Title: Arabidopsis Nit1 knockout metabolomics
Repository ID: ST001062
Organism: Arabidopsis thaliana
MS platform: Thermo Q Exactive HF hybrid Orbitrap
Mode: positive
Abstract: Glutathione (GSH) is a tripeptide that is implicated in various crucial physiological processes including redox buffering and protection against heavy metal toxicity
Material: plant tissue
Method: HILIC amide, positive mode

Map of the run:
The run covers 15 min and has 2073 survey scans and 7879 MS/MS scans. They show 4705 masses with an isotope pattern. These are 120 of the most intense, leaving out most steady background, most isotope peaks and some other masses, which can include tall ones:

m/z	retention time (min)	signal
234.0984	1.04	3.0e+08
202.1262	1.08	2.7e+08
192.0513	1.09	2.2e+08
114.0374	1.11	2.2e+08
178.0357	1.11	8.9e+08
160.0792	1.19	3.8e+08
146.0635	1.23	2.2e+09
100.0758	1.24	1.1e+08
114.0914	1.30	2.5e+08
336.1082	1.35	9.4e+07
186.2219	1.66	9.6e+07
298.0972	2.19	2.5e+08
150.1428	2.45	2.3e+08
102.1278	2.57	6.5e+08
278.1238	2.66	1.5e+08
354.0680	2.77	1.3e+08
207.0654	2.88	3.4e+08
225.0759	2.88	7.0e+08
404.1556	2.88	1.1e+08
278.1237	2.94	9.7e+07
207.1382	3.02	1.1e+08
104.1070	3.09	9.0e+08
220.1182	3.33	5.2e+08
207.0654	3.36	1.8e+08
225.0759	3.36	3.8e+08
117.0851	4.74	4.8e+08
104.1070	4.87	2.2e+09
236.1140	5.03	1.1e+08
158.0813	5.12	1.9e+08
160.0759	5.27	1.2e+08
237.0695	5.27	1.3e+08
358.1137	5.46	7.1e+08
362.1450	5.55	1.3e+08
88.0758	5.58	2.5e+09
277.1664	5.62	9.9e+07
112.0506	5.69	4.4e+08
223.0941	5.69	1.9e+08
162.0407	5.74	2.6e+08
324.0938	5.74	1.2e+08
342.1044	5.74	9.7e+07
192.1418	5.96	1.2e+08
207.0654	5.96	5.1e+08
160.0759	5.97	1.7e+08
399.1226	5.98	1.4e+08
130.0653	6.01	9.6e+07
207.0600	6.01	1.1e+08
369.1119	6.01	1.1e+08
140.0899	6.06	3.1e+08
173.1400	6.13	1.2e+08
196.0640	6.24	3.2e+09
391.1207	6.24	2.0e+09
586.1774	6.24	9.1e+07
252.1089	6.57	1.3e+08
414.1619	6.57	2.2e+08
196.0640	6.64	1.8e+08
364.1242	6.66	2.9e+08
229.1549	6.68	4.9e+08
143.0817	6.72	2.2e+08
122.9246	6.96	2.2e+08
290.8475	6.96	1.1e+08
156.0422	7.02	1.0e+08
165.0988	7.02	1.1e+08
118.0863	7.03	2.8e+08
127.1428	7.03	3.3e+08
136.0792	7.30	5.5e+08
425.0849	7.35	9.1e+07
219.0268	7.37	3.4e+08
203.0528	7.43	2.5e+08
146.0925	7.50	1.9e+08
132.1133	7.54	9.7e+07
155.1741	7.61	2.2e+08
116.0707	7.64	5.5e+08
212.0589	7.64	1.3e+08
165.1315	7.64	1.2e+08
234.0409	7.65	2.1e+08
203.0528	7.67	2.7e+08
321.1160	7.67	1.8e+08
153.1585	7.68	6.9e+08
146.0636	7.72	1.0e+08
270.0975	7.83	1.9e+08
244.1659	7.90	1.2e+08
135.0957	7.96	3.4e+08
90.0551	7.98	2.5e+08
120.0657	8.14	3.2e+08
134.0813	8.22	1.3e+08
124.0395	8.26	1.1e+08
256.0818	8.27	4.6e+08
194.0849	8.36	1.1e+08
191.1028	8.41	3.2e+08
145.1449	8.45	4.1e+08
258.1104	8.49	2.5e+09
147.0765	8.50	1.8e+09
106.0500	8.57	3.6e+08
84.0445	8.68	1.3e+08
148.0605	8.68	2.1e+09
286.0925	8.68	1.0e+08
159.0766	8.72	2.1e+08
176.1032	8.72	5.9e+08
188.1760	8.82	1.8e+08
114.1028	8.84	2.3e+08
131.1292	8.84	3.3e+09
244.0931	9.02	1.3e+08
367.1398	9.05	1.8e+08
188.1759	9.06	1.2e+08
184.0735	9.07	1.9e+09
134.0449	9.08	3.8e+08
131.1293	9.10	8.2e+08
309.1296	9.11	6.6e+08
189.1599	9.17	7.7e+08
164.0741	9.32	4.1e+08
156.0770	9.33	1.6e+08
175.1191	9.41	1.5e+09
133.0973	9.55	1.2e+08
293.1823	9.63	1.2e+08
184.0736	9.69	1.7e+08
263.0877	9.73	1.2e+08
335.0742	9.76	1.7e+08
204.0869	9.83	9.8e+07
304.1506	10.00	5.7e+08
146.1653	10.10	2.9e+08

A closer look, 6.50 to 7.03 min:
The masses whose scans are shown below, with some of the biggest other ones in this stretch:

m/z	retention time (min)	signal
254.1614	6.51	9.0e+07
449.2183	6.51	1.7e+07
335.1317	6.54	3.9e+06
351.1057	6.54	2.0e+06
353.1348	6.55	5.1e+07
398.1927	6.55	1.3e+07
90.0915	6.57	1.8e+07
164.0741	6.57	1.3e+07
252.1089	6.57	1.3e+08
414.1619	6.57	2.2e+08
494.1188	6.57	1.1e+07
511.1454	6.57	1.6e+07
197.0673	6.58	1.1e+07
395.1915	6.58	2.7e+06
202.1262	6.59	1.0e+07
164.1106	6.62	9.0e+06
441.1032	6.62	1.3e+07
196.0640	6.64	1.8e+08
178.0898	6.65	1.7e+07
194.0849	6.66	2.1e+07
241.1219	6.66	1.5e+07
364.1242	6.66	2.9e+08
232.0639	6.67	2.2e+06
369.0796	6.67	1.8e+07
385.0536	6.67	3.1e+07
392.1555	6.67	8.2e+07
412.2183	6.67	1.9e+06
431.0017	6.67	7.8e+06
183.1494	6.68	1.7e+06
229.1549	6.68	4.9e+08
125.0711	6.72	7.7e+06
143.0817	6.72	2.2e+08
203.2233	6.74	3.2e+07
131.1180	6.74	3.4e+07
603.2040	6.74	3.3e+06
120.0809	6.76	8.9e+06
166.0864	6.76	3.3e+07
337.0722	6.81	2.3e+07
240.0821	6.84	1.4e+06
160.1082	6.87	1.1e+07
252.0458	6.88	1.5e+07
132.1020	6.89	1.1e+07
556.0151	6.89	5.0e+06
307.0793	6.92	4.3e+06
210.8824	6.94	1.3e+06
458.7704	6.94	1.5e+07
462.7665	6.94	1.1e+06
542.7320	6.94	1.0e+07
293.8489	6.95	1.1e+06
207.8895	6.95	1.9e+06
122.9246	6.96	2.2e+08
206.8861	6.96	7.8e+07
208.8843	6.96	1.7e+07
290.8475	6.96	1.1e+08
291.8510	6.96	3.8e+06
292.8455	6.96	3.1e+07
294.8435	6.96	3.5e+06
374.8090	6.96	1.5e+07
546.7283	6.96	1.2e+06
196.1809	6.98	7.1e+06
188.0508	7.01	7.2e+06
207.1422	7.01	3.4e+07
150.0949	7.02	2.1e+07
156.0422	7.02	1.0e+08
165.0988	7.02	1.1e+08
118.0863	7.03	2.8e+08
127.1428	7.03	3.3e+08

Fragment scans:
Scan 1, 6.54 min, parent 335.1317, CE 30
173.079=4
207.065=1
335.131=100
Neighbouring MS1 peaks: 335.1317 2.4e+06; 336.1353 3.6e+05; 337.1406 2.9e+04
Tentative composition C12H24NaO9+.
Peak formulas, by exact mass:
  335.131 precursor
  207.065 C11H11O4+
  173.079 C6H14NaO4+

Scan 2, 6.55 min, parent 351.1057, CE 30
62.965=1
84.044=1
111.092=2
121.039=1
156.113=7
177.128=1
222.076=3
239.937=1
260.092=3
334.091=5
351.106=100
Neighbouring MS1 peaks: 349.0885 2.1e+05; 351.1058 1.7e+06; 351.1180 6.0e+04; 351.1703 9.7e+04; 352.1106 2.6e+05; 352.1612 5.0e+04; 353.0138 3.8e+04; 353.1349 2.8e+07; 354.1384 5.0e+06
The ion is C12H24KO9+. This ion alone may not settle the call.

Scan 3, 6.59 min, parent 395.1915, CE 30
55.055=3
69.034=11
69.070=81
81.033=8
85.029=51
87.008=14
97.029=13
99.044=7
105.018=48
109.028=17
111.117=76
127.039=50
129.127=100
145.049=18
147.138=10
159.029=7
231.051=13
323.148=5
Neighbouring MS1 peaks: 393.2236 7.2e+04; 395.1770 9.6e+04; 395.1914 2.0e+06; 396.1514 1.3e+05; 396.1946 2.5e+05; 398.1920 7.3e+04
Ion C17H31O10+, likely [M+H]+ of C17H30O10; structure open.
Peak formulas, by exact mass:
  323.148 C17H23O6+
  159.029 C6H7O5+
  147.138 C8H19O2+
  145.049 C6H9O4+
  129.127 C8H17O+
  127.039 C6H7O3+
  111.117 C8H15+
  109.028 C6H5O2+
  105.018 C3H5O4+
  99.044 C5H7O2+
  97.029 C5H5O2+
  87.008 C3H3O3+
  85.029 C4H5O2+
  81.033 C5H5O+
  69.070 C5H9+
  69.034 C4H5O+

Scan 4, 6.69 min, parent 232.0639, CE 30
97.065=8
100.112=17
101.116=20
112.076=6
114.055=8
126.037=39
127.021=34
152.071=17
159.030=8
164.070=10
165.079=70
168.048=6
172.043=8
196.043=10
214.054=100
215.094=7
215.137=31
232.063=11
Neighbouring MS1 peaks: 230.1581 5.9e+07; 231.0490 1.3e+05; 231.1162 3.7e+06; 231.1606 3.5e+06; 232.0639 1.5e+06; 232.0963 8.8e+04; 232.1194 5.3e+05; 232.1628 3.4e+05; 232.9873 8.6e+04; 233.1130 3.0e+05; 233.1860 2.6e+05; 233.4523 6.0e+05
C9H14NO4S+ fits the precursor's mass; [M+H]+ of C9H13NO4S. Structure not assigned.
Peak formulas, by exact mass:
  232.063 precursor
  214.054 C9H12NO3S+ loss of H2O
  196.043 C9H10NO2S+ loss of 2 H2O
  172.043 C7H10NO2S+ loss of C2H4O2
  168.048 C8H10NOS+ loss of CH2O2 + H2O
  165.079 C9H11NO2+•
  164.070 C9H10NO2+
  152.071 C8H10NO2+ loss of CH4O2S
  127.021 C6H7OS+
  126.037 C6H8NS+
  114.055 C5H8NO2+
  112.076 C6H10NO+
  100.112 C6H14N+
  97.065 C6H9O+

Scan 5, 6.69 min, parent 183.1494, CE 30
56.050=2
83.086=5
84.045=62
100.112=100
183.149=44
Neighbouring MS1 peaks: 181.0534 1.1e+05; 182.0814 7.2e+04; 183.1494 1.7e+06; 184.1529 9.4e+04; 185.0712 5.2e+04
The ion is C10H19N2O+. May be an in-source fragment.
Peak formulas, by exact mass:
  183.149 precursor
  100.112 C6H14N+ loss of C4H5NO
  84.045 C4H6NO+ loss of C6H13N
  83.086 C6H11+

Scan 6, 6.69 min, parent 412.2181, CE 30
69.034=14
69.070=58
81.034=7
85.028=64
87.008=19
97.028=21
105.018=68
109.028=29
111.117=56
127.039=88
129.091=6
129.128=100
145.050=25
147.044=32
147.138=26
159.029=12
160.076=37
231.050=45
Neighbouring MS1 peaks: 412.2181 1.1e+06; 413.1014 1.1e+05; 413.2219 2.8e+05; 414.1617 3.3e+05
The ion is C17H34NO10+. Likely class: Fatty Acyls.
Peak formulas, by exact mass:
  160.076 C10H10NO+
  159.029 C6H7O5+
  147.138 C8H19O2+
  147.044 C9H7O2+
  145.050 C6H9O4+
  129.128 C8H17O+
  129.091 C7H13O2+
  127.039 C6H7O3+
  111.117 C8H15+
  109.028 C6H5O2+
  105.018 C3H5O4+
  97.028 C5H5O2+
  87.008 C3H3O3+
  85.028 C4H5O2+
  81.034 C5H5O+
  69.070 C5H9+
  69.034 C4H5O+

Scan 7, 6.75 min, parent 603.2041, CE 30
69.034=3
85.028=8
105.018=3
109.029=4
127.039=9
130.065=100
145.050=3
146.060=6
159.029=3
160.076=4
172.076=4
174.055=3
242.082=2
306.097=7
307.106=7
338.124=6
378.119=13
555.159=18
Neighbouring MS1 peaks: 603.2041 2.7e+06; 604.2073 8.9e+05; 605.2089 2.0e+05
Ion C25H35N2O15+, likely [M+NH4]+ of C25H31NO15; structure open.
Peak formulas, by exact mass:
  555.159 C24H29NO14+•
  378.119 C18H20NO8+
  338.124 C16H20NO7+
  306.097 C15H16NO6+
  160.076 C10H10NO+
  146.060 C9H8NO+
  130.065 C9H8N+
  127.039 C6H7O3+
  109.029 C6H5O2+
  85.028 C4H5O2+

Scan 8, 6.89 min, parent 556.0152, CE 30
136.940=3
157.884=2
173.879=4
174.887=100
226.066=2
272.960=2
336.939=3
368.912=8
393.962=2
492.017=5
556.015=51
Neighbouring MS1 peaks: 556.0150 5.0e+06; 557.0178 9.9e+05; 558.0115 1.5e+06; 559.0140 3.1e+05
Likely inorganic or metal-containing ion.

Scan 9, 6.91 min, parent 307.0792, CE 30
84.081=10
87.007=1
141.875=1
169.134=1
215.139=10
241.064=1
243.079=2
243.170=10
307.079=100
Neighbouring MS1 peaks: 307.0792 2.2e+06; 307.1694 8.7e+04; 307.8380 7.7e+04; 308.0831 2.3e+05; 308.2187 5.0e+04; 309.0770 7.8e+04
Low-mass fragments fit 84.081 C5H10N+.

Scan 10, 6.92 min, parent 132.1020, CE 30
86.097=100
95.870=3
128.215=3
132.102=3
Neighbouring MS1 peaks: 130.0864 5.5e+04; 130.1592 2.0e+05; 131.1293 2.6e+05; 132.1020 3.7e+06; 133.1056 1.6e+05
Ion C6H14NO2+, likely [M+H]+ of C6H13NO2; structure open. Likely class: Carboxylic acids and derivatives. This scan alone may not settle the call.
Peak formulas, by exact mass:
  132.102 precursor
  86.097 C5H12N+ loss of CH2O2
Structure candidates for C6H13NO2 [M+H]+, most likely first:
  0.27 Leucine, CC(C)CC(N)C(=O)O
  0.05 Isoleucine, CCC(C)C(N)C(=O)O
  0.68 other

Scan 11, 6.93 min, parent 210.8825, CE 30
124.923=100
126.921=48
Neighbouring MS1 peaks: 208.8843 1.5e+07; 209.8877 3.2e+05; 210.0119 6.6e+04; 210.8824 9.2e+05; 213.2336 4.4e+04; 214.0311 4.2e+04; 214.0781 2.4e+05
Likely inorganic or metal-containing ion. This scan alone may not settle the call.

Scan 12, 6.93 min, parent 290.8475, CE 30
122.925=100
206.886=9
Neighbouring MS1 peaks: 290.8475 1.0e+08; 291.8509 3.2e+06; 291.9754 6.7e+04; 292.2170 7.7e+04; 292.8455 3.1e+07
Likely inorganic or metal-containing ion. This scan alone may not settle the call.

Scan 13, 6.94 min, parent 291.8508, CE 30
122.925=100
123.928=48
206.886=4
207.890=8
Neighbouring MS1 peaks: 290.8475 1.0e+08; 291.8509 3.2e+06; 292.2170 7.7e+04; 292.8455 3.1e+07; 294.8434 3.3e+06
Likely inorganic or metal-containing ion.

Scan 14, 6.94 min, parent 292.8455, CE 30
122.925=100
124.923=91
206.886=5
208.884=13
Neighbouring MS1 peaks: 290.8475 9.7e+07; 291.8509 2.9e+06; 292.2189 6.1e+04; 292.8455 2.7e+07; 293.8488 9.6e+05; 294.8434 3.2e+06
Likely inorganic or metal-containing ion.

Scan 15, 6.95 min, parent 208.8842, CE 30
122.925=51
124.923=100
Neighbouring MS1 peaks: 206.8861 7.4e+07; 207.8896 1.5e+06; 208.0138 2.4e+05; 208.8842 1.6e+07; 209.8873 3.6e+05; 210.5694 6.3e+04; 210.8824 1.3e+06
Likely inorganic or metal-containing ion. This scan alone may not settle the call.

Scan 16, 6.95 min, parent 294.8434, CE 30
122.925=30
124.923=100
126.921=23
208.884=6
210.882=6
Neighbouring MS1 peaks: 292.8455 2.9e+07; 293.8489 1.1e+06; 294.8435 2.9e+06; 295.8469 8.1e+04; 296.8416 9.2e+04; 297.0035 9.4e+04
Likely inorganic or metal-containing ion.

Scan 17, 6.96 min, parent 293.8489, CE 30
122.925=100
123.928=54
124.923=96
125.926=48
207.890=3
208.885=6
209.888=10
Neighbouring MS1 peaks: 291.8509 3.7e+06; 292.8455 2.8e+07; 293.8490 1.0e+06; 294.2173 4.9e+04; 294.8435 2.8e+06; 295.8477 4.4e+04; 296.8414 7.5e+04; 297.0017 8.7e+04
Likely inorganic or metal-containing ion.

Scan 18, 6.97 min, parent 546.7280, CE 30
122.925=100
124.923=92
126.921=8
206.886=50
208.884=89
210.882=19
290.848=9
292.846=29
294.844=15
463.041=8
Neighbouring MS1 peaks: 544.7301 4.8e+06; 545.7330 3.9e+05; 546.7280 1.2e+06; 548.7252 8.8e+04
Likely inorganic or metal-containing ion.

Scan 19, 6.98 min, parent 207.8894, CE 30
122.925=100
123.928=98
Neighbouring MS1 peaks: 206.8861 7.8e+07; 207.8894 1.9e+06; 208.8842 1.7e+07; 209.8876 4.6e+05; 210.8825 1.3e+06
Likely inorganic or metal-containing ion.

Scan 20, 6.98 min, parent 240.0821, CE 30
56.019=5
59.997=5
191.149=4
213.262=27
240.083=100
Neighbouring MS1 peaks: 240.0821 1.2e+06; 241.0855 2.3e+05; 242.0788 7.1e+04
The ion is C10H19KNOS+. This ion alone may not settle the call.

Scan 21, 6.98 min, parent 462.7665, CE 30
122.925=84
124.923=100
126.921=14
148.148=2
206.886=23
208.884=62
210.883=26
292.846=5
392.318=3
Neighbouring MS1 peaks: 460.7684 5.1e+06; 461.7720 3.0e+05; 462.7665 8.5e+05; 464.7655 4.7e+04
Likely inorganic or metal-containing ion.

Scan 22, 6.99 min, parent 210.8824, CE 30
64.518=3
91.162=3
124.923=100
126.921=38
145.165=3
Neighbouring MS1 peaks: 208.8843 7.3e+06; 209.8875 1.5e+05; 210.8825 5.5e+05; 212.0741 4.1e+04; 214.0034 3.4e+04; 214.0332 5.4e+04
Likely inorganic or metal-containing ion. This scan alone may not settle the call.

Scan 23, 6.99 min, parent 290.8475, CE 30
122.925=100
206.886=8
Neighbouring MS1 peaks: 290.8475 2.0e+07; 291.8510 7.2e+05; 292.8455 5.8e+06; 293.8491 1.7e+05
Likely inorganic or metal-containing ion. This scan alone may not settle the call.

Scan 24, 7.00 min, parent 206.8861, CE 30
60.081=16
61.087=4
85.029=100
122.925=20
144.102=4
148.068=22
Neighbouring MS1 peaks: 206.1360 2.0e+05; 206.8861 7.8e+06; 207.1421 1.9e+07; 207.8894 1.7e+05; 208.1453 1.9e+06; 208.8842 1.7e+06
Likely inorganic or metal-containing ion. This scan alone may not settle the call. The spectrum may be mixed.

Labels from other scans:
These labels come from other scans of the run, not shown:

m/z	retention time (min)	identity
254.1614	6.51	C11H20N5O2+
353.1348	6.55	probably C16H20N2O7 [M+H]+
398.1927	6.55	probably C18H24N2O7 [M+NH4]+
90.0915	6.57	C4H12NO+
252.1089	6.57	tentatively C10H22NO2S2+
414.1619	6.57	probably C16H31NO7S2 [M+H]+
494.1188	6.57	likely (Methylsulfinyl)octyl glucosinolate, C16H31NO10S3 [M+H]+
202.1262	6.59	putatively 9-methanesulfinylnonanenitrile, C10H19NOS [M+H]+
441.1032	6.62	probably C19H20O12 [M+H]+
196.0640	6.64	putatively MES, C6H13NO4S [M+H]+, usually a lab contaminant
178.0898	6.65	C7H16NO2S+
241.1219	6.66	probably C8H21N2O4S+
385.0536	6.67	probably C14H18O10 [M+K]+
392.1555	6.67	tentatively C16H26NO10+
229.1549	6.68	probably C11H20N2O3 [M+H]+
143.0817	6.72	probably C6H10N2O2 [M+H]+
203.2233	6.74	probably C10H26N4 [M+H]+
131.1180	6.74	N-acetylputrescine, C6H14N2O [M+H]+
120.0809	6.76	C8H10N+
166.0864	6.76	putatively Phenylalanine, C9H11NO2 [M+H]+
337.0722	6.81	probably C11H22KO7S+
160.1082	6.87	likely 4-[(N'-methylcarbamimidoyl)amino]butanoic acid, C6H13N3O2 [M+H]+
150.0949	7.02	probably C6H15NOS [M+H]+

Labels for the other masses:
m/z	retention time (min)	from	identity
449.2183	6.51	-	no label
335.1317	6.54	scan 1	tentatively C12H24NaO9+
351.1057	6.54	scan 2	probably C12H24KO9+
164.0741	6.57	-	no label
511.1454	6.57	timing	probably [M+NH4]+ of the molecule that gives 494.1188 (likely (Methylsulfinyl)octyl glucosinolate)
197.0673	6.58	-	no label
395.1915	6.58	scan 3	probably C17H30O10 [M+H]+
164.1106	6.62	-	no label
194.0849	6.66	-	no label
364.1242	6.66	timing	probably [M+NH4]+ of the molecule that gives 385.0536 (C14H18O10)
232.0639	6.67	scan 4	probably C9H13NO4S [M+H]+
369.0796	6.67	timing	probably [M+Na]+ of the molecule that gives 385.0536 (C14H18O10)
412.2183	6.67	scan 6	C17H34NO10+
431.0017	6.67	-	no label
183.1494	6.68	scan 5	C10H19N2O+
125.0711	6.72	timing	probably [M+H-H2O]+ of the molecule that gives 143.0817 (C6H10N2O2)
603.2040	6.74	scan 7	probably C25H31NO15 [M+NH4]+
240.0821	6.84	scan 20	probably C10H19KNOS+
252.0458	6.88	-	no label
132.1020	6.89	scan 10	probably C6H13NO2 [M+H]+
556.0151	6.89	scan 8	probably an inorganic or metal-containing ion
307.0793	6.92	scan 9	no label
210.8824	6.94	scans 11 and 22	probably an inorganic or metal-containing ion
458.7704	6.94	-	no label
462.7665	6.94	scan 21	probably an inorganic or metal-containing ion
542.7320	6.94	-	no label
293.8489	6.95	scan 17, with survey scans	probably an isotope peak of 290.8475
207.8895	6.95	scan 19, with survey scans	probably an isotope peak of 206.8861
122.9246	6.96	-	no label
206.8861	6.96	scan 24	probably an inorganic or metal-containing ion
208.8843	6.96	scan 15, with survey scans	probably an isotope peak of 206.8861
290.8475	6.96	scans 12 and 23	probably an inorganic or metal-containing ion
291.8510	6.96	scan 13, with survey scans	probably an isotope peak of 290.8475
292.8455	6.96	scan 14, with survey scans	probably an isotope peak of 290.8475
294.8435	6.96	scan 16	probably an inorganic or metal-containing ion
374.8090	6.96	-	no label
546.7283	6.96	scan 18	probably an inorganic or metal-containing ion
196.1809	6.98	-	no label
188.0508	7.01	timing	probably [M+K]+ of the molecule that gives 150.0949 (C6H15NOS)
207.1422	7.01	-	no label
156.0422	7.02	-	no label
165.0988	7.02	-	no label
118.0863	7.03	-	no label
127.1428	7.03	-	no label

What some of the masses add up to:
- At 6.57 min, 2 masses probably come from one molecule, likely (Methylsulfinyl)octyl glucosinolate (C16H31NO10S3): 494.1188 [M+H]+ and 511.1454 [M+NH4]+.
- At 6.67 min, 3 masses probably come from one molecule, C14H18O10: 385.0536 [M+K]+, 369.0796 [M+Na]+ and 364.1242 [M+NH4]+.
- At 6.72 min, 2 masses probably come from one molecule, C6H10N2O2: 143.0817 [M+H]+ and 125.0711 [M+H-H2O]+.
- At 7.02 min, 2 masses probably come from one molecule, C6H15NOS: 150.0949 [M+H]+ and 188.0508 [M+K]+.